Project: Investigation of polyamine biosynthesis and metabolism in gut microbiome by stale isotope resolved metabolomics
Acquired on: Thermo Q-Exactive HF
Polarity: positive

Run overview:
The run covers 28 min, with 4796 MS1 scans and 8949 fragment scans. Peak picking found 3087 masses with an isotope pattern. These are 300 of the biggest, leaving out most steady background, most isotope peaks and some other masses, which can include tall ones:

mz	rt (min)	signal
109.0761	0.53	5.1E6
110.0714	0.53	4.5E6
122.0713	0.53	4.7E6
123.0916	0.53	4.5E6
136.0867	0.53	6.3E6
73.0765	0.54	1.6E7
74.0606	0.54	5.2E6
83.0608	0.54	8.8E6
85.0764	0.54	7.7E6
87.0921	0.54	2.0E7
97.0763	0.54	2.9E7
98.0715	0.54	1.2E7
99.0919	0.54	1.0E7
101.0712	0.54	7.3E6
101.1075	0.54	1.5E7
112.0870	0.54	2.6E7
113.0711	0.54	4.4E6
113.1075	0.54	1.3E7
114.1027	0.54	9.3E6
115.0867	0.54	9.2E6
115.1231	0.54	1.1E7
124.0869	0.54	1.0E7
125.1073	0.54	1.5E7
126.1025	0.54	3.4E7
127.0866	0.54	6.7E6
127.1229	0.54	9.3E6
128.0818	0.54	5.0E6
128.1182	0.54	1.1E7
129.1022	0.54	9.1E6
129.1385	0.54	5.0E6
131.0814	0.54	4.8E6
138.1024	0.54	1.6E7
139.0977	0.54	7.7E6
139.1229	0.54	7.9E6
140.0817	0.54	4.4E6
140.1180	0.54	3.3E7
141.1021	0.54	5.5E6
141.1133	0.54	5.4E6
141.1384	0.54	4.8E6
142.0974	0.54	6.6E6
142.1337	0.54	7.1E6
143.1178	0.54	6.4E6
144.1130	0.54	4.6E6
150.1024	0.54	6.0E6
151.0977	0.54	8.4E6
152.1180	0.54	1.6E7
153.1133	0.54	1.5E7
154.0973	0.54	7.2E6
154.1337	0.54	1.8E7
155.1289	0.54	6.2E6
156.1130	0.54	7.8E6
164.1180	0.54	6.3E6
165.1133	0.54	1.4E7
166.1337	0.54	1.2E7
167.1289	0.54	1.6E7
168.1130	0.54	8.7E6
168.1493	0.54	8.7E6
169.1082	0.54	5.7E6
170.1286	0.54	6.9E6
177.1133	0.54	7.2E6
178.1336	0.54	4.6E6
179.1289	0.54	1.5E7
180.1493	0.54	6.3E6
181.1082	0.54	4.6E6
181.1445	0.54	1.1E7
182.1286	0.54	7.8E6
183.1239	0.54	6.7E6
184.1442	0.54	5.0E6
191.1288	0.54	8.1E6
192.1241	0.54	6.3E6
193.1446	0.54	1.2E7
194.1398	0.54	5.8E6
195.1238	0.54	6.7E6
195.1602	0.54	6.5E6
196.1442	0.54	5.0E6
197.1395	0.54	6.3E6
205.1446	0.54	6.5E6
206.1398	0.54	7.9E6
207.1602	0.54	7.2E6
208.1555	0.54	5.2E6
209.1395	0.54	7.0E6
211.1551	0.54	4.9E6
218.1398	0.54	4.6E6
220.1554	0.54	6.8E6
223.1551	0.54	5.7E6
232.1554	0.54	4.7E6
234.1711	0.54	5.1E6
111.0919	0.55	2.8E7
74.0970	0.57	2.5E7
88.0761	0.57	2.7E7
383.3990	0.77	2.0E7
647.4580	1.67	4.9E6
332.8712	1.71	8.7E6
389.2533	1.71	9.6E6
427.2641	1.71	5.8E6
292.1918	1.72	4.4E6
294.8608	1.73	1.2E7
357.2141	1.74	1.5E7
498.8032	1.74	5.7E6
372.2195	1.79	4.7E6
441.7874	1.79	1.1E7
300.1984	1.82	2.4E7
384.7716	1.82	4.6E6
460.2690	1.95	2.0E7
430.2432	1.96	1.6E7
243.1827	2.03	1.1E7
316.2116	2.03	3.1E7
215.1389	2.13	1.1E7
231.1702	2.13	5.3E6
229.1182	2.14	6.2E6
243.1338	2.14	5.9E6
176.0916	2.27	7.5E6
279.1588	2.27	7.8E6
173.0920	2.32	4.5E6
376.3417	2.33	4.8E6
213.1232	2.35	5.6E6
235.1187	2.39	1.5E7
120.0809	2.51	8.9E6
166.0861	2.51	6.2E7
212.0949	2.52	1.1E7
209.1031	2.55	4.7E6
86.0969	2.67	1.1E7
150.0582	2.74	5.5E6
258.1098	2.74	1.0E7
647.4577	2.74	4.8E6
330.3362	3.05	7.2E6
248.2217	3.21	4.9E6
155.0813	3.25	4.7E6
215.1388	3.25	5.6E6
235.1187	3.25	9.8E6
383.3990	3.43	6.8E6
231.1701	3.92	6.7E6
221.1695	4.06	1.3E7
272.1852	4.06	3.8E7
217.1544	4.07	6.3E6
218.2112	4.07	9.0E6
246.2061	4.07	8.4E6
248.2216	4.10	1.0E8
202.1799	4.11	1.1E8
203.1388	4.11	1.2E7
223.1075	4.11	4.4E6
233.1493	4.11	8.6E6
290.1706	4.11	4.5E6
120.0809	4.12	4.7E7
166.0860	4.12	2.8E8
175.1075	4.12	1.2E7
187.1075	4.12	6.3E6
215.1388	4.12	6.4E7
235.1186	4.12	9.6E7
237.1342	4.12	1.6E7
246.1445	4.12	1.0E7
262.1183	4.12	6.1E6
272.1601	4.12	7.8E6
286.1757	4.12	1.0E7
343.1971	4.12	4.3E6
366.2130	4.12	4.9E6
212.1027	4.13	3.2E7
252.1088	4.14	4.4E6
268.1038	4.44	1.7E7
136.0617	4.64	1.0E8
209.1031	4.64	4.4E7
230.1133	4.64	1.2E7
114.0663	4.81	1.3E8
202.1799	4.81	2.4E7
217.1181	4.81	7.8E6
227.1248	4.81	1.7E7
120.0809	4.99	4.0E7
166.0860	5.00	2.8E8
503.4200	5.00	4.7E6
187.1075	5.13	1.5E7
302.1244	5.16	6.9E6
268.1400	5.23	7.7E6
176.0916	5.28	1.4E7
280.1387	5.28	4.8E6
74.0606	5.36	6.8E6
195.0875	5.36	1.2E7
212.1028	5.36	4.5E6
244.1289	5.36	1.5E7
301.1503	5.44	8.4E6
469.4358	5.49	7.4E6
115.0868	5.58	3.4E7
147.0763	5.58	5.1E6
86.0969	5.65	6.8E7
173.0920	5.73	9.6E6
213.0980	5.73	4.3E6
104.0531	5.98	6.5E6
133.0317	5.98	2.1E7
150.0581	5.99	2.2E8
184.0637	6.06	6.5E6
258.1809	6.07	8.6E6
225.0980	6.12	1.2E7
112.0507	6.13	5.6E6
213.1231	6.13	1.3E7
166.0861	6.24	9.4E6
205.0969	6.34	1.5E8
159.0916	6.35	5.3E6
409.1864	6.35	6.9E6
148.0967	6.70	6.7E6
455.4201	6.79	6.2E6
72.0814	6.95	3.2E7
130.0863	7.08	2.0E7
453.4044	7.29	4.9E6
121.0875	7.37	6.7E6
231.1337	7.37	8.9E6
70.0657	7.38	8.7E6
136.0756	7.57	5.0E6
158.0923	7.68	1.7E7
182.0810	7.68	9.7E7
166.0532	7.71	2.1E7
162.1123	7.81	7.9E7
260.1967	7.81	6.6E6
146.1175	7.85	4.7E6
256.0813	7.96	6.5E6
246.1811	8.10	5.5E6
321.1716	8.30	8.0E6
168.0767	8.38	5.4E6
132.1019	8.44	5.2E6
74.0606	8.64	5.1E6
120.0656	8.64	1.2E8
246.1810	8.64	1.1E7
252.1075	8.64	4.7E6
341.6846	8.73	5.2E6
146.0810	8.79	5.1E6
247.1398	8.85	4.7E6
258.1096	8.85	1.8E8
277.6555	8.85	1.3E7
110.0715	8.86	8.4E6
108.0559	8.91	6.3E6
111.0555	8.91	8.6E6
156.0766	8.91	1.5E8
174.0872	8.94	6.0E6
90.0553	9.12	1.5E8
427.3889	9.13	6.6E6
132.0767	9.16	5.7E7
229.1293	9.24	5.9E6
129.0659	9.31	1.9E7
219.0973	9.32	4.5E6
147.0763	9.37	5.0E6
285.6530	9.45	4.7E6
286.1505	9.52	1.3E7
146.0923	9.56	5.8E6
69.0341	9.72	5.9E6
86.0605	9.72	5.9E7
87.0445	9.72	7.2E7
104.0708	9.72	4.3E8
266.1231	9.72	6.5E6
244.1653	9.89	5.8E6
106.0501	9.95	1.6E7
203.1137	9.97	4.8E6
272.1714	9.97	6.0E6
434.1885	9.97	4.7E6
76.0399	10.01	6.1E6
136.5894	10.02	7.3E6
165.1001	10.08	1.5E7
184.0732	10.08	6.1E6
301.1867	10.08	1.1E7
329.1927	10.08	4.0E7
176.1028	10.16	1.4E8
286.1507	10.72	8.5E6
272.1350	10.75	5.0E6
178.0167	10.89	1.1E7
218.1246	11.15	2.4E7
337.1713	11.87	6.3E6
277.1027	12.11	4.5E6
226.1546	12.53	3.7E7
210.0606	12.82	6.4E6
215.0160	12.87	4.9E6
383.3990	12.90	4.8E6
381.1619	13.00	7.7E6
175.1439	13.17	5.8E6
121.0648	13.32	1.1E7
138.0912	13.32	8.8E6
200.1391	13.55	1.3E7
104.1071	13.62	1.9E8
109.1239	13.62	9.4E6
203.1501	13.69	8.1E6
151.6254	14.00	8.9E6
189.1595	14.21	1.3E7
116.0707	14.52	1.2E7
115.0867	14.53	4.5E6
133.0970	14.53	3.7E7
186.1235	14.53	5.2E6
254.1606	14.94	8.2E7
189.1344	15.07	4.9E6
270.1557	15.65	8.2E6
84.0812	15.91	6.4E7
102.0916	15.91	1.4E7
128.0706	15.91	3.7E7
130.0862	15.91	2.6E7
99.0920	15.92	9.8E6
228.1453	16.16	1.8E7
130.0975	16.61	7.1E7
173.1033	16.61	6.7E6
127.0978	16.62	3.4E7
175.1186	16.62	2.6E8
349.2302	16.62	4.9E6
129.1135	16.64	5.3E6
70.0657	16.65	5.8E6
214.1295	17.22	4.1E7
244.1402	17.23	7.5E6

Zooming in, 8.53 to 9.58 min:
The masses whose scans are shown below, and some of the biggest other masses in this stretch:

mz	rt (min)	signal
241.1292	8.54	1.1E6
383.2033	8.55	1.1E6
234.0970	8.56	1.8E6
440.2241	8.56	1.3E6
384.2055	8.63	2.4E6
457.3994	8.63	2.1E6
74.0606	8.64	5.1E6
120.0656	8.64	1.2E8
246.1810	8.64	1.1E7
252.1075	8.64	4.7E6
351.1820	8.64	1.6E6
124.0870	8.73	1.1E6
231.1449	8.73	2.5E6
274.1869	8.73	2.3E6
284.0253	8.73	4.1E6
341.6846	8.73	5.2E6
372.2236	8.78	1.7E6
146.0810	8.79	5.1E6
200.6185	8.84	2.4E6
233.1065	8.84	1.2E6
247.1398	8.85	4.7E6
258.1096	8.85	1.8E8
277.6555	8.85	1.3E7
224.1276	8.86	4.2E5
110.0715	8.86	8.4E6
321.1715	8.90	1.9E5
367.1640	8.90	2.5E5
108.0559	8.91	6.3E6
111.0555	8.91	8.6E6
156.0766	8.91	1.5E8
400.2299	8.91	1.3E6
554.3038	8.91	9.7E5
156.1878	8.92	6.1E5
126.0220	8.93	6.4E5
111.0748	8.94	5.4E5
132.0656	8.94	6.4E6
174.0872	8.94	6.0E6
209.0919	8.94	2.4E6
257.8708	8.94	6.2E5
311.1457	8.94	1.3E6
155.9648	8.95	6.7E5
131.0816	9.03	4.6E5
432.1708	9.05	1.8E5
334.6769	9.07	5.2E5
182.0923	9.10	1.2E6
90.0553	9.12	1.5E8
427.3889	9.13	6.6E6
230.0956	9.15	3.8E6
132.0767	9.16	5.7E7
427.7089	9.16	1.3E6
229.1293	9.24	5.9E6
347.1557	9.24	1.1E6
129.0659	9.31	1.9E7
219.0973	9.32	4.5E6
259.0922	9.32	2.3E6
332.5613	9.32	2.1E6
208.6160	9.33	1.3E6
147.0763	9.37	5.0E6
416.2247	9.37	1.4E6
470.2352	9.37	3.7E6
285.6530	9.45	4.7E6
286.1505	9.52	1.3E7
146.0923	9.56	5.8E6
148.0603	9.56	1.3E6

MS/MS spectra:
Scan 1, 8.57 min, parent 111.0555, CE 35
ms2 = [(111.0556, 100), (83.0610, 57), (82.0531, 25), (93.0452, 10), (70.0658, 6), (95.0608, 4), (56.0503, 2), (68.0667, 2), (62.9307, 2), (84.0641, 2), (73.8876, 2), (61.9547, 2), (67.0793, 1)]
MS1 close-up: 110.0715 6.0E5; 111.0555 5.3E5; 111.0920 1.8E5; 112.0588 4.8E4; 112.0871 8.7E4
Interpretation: Fragment formulas: 93.0452 C5H5N2+, 83.0610 C4H7N2+, 56.0503 C3H6N+. Ion C5H7N2O+, likely [M+H]+ of C5H6N2O; structure open. Likely class: Azoles.
Candidates for C5H6N2O [M+H]+, with the chance of each:
- Imidazole-4-acetaldehyde, O=CCc1c[nH]cn1 50%
- other 50%

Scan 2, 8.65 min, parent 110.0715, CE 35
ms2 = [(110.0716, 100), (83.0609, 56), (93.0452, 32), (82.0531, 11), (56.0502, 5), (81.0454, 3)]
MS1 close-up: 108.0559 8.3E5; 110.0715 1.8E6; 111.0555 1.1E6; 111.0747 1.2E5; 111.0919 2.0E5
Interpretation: Fragment formulas: 93.0452 C5H5N2+, 83.0609 C4H7N2+, 56.0502 C3H6N+. Ion formula C5H8N3+; adduct and structure open. May be an in-source fragment.

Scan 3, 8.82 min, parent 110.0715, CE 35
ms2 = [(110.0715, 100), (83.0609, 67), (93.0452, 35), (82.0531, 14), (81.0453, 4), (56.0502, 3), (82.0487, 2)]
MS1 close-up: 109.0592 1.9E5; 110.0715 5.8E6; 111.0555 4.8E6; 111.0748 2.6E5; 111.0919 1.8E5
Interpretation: Peaks explained: 93.0452 C5H5N2+, 83.0609 C4H7N2+, 81.0453 C4H5N2+, 56.0502 C3H6N+. Ion formula C5H8N3+; adduct and structure open. May be an in-source fragment.

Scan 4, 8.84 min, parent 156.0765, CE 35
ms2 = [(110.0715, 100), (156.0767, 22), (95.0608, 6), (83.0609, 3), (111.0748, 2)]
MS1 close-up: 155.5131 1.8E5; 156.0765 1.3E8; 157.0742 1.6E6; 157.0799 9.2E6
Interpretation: Peaks explained: 110.0715 C5H8N3+, 95.0608 C5H7N2+. Ion formula C6H10N3O2+; adduct and structure open. Likely class: Carboxylic acids and derivatives.

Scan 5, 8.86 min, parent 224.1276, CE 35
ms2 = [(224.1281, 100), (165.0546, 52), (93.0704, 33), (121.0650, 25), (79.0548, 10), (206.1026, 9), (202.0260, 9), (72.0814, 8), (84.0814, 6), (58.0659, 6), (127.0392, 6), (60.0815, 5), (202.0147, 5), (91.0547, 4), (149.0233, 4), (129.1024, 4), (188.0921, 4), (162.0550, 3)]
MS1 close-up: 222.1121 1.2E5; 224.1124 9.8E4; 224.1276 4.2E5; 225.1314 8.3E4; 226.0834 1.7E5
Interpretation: Assigned ions: 165.0546 C9H9O3+, 121.0650 C8H9O+, 93.0704 C7H9+, 84.0814 C5H10N+, 79.0548 C6H7+, 72.0814 C4H10N+. Ion formula C12H18NO3+; adduct and structure open.

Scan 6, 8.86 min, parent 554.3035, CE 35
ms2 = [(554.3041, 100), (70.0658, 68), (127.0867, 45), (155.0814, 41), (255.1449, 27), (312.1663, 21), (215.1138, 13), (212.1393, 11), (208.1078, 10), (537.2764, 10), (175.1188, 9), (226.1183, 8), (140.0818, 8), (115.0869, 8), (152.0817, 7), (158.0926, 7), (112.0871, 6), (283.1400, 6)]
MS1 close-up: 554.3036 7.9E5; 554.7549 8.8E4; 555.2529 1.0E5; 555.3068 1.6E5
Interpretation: Fragments: 215.1138 C8H15N4O3+, 212.1393 C10H18N3O2+, 208.1078 C10H14N3O2+, 155.0814 C7H11N2O2+, 127.0867 C6H11N2O+, 70.0658 C4H8N+. Tentatively CC(NC(=O)C1CCCN1C(=O)CN)C(=O)NCC(=O)N1CCCC1C(=O)NC(CCCN=C(N)N)C(=O)O or a related isomer (C23H39N9O7, [M+H]+). Likely class: Polypeptides.
Candidates for C23H39N9O7 [M+H]+, with the chance of each:
- CC(NC(=O)C1CCCN1C(=O)CN)C(=O)NCC(=O)N1CCCC1C(=O)NC(CCCN=C(N)N)C(=O)O 15%
- other 85%

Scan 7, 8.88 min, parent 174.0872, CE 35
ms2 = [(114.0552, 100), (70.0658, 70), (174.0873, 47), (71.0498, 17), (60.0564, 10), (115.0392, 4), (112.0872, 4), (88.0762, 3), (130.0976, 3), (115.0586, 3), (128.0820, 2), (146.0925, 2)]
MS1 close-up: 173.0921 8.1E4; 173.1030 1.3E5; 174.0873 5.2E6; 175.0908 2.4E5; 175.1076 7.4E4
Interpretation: Fragment formulas: 114.0552 C5H8NO2+, 71.0498 C4H7O+, 70.0658 C4H8N+. Ion C6H12N3O3+, likely [M+H]+ of C6H11N3O3; structure open. Likely class: Carboxylic acids and derivatives.
Candidates for C6H11N3O3 [M+H]+, with the chance of each:
- 2-oxoarginine, N=C(N)NCCCC(=O)C(=O)O 54%
- other 46%

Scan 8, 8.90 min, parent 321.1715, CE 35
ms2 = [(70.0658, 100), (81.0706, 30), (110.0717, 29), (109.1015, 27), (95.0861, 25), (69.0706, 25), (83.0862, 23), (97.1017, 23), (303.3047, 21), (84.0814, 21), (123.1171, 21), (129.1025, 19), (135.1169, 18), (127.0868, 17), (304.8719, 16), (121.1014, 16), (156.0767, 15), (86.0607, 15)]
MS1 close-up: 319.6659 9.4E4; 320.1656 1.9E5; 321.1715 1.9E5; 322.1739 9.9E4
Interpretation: By mass alone: 110.0717 C5H8N3+, 109.1015 C8H13+, 95.0861 C7H11+, 81.0706 C6H9+, 70.0658 C4H8N+. Possible markers: 110.0717 (histidine immonium), 70.0658 (proline immonium). No confident formula. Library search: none.

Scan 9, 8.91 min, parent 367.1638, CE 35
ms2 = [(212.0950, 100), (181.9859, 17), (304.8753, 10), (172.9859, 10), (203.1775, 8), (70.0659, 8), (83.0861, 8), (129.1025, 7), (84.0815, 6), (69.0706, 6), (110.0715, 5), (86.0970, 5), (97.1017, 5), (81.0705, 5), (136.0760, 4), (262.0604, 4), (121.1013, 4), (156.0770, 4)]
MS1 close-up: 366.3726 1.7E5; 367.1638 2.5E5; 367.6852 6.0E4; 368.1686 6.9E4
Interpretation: By mass alone: 129.1025 C6H13N2O+, 84.0815 C5H10N+, 83.0861 C6H11+, 70.0659 C4H8N+, 69.0706 C5H9+. No confident formula. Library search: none.

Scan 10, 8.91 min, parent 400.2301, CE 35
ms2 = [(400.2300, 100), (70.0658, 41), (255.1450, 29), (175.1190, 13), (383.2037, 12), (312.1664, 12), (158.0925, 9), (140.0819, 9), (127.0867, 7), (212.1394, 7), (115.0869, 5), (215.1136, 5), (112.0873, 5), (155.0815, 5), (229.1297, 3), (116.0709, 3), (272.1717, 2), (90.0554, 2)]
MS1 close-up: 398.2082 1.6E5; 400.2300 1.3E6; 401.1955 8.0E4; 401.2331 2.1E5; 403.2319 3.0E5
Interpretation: Ion C16H30N7O5+, likely [M+H]+ of C16H29N7O5; structure open. Likely class: Polypeptides.

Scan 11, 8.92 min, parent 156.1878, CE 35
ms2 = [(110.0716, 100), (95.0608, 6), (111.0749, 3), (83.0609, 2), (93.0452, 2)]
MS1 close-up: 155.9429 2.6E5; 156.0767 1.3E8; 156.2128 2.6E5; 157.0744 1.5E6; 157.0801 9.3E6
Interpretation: No confident formula. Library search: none. The spectrum may be mixed.

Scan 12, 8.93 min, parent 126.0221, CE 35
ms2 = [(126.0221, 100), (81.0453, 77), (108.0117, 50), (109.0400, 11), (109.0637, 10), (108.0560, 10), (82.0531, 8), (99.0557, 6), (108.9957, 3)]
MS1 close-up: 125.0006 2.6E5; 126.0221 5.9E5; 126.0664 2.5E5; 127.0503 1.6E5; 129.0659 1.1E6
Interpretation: Mass differences fit H2O to 108.0117. No confident formula. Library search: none.

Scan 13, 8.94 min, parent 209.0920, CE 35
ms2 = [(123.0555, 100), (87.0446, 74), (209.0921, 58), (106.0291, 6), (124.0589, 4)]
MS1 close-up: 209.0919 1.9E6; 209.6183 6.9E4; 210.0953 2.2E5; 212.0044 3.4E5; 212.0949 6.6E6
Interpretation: Fragments: 123.0555 C6H7N2O+, 87.0446 C4H7O2+. Ion formula C10H13N2O3+; adduct and structure open.

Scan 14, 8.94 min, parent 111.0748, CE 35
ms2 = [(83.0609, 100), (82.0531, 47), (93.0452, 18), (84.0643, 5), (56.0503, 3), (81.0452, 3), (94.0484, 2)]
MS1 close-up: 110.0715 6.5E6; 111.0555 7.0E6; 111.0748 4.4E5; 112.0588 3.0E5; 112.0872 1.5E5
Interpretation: Best ion formula, uncertain: C5H8N3+. The selected precursor is its M+1 isotope peak. The spectrum may be mixed.

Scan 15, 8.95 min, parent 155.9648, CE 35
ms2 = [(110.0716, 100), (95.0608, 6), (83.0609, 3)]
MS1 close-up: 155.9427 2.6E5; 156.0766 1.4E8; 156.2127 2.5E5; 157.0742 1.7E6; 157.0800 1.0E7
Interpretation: No confident formula. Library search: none. The spectrum may be mixed.

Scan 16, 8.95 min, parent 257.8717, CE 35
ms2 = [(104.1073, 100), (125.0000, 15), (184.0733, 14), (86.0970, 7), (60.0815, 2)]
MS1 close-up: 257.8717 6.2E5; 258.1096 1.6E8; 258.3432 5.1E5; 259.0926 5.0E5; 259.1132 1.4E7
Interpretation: No confident formula. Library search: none. The spectrum may be mixed.

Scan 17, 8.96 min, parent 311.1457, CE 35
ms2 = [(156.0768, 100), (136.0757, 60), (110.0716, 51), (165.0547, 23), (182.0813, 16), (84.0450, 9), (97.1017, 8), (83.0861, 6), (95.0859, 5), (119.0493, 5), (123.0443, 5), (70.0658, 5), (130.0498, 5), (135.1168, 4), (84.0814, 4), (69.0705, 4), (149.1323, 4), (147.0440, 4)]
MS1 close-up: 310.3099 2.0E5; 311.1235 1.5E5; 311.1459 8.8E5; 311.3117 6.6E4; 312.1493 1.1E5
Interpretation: Likely histidine, NC(Cc1c[nH]cn1)C(=O)O (C6H9N3O2, [2M+H]+). Another ion of the same compound would help confirm this.

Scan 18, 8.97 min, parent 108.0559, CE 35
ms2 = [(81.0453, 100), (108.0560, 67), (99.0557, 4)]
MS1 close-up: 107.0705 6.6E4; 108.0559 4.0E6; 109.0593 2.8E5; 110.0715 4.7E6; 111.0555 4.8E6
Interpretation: Ion C5H6N3+, likely [M+H]+ of C5H5N3; structure open.
Candidates for C5H5N3 [M+H]+, with the chance of each:
- 2-(1H-imidazol-5-yl)acetonitrile, N#CCc1cnc[nH]1 12%
- 2-(1H-pyrazol-5-yl)acetonitrile, N#CCc1ccn[nH]1 5%
- other 83%

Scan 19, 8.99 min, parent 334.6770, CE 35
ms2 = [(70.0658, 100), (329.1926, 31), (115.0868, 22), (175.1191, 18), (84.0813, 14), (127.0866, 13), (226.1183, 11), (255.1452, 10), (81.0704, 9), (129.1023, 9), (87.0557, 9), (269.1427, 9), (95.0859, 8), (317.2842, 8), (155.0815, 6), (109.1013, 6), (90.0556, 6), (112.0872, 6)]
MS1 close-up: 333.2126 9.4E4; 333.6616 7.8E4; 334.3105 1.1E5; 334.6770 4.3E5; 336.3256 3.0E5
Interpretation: By mass alone: 127.0866 C6H11N2O+, 115.0868 C5H11N2O+, 84.0813 C5H10N+, 81.0704 C6H9+, 70.0658 C4H8N+. Possible markers: 70.0658 (proline immonium). No confident formula. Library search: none.

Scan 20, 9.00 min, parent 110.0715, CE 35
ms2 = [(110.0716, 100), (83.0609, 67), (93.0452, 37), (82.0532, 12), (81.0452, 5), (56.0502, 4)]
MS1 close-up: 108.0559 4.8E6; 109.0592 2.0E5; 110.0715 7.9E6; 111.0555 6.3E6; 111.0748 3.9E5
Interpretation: Appears at about the same time as scan 4, which has this ion among its fragments, so it may be a piece broken off in the ion source. Without that clue: Fragments: 93.0452 C5H5N2+, 83.0609 C4H7N2+, 81.0452 C4H5N2+, 56.0502 C3H6N+. Ion formula C5H8N3+; adduct and structure open. May be an in-source fragment.

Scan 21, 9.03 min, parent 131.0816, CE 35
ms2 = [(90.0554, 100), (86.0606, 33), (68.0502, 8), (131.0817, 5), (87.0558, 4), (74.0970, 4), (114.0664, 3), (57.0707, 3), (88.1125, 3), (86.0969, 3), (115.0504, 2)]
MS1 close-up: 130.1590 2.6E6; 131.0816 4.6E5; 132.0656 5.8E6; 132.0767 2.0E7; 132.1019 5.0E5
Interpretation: Ion formula C5H11N2O2+; adduct and structure open. Likely class: Carboxylic acids and derivatives.

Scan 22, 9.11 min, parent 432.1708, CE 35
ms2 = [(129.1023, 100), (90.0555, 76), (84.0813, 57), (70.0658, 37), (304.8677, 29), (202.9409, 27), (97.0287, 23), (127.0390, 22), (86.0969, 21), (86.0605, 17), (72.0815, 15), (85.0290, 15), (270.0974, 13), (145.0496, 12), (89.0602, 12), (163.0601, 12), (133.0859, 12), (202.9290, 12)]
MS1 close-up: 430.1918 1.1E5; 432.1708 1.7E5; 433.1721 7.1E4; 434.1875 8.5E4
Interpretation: By mass alone: 129.1023 C6H13N2O+, 97.0287 C5H5O2+, 90.0555 C3H8NO2+, 84.0813 C5H10N+, 70.0658 C4H8N+. Possible markers: 84.0813 (lysine or pipecolate immonium), 70.0658 (proline immonium). No confident formula. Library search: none.

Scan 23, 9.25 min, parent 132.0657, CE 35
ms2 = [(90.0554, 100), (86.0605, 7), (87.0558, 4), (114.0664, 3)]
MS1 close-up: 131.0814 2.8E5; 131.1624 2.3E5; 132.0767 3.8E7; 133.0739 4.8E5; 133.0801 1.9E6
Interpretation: Peaks explained: 90.0554 C3H8NO2+, 86.0605 C4H8NO+. Ion C5H10NO3+, likely [M+H]+ of C5H9NO3; structure open.
Candidates for C5H9NO3 [M+H]+, with the chance of each:
- N-acetylalanine, CC(=O)NC(C)C(=O)O 28%
- other 72%

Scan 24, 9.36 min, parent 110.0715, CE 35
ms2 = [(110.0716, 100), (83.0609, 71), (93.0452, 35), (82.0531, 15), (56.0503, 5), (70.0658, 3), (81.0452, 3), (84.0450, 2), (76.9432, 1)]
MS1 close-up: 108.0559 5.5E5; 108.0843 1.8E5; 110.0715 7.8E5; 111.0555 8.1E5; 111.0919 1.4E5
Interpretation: This mass peaks at the same time as that of scan 4, which has this ion among its fragments, so it may be a piece formed before the scan. Going by this scan only: Assigned product ions: 93.0452 C5H5N2+, 83.0609 C4H7N2+. Ion formula C5H8N3+; adduct and structure open. May be an in-source fragment.

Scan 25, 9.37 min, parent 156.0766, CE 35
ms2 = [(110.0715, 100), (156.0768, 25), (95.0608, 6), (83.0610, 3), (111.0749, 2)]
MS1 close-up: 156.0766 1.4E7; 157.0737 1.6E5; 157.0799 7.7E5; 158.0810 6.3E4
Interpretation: This mass peaks at the same time as that of scan 17, and together they fit one molecule, C6H9N3O2, as [2M+H]+ there and [M+H]+ here. So this ion is probably C6H10N3O2+.

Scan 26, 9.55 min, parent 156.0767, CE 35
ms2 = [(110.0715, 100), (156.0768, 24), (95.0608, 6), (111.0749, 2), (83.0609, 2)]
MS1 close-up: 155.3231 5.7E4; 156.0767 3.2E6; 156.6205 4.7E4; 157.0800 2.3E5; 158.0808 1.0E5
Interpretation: This mass peaks at the same time as that of scan 17, and together they fit one molecule, C6H9N3O2, as [2M+H]+ there and [M+H]+ here. Assigned product ions: 110.0715 C5H8N3+, 95.0608 C5H7N2+. [M+H]+ of C6H9N3O2: histidine, NC(Cc1c[nH]cn1)C(=O)O. Likely class: Carboxylic acids and derivatives.
Candidates for C6H9N3O2 [M+H]+, with the chance of each:
- histidine, NC(Cc1c[nH]cn1)C(=O)O 91%
- other 9%

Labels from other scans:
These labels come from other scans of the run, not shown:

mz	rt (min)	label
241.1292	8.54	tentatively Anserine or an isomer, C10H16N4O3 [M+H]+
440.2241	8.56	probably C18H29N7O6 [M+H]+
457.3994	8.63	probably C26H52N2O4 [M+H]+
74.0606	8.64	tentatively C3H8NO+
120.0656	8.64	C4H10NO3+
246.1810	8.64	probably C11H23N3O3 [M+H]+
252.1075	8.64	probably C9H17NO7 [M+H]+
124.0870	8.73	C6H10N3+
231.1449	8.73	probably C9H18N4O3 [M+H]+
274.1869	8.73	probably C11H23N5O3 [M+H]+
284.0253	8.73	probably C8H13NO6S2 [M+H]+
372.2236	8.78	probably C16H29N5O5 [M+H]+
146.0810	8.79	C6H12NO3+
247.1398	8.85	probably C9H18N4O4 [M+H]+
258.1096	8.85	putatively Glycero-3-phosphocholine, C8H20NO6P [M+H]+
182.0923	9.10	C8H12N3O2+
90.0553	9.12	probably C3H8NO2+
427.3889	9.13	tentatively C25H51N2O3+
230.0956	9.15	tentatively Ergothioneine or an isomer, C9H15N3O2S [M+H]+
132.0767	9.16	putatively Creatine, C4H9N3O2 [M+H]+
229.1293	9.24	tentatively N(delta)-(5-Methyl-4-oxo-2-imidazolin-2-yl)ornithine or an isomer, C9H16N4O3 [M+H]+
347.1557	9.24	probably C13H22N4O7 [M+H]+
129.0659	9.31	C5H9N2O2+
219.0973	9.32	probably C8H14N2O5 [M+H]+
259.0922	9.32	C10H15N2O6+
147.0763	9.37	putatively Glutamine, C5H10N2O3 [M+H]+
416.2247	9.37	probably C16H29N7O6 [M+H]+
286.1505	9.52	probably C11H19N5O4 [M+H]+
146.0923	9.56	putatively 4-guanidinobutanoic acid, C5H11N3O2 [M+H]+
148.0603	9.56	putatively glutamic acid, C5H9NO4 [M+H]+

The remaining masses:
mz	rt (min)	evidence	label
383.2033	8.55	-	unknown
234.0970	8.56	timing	probably [M+H-H2O]+ of the molecule that gives 252.1075 (C9H17NO7)
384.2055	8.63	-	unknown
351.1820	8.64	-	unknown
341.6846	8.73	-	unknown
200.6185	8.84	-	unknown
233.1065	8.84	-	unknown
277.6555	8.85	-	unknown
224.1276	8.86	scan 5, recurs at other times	C12H18NO3+ (perhaps background, or a peak's tail)
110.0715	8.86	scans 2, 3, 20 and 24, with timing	C5H8N3+, probably an in-source fragment of the molecule that gives 156.0766 (histidine)
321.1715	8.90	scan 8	unknown
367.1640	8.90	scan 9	unknown
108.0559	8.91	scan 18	probably C5H5N3 [M+H]+
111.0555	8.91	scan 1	probably C5H6N2O [M+H]+
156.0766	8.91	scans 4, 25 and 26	histidine, C6H9N3O2 [M+H]+
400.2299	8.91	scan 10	probably C16H29N7O5 [M+H]+
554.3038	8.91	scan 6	tentatively CC(NC(=O)C1CCCN1C(=O)CN)C(=O)NCC(=O)N1CCCC1C(=O)NC(CCCN=C(N)N)C(=O)O or an isomer, C23H39N9O7 [M+H]+
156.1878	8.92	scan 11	unknown
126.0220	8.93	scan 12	unknown
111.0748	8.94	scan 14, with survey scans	probably an isotope peak of 110.0715
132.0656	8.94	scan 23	probably C5H9NO3 [M+H]+
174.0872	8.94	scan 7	probably C6H11N3O3 [M+H]+
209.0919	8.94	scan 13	C10H13N2O3+
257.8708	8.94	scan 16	unknown
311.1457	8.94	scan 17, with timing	probably [2M+H]+ of the molecule that gives 156.0766 (histidine)
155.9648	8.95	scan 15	unknown
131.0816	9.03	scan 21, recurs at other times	C5H11N2O2+ (perhaps background, or a peak's tail)
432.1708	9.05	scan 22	unknown
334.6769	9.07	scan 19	unknown
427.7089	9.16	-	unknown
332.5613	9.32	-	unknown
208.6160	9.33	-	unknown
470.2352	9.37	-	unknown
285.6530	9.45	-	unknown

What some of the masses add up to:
- At 8.64 min, 2 masses probably come from one molecule, C9H17NO7: 252.1075 [M+H]+ and 234.0970 [M+H-H2O]+.
- At 8.91 min, 3 masses probably come from one molecule, histidine (C6H9N3O2): 156.0766 [M+H]+, 311.1457 [2M+H]+ and 110.0715 fragment.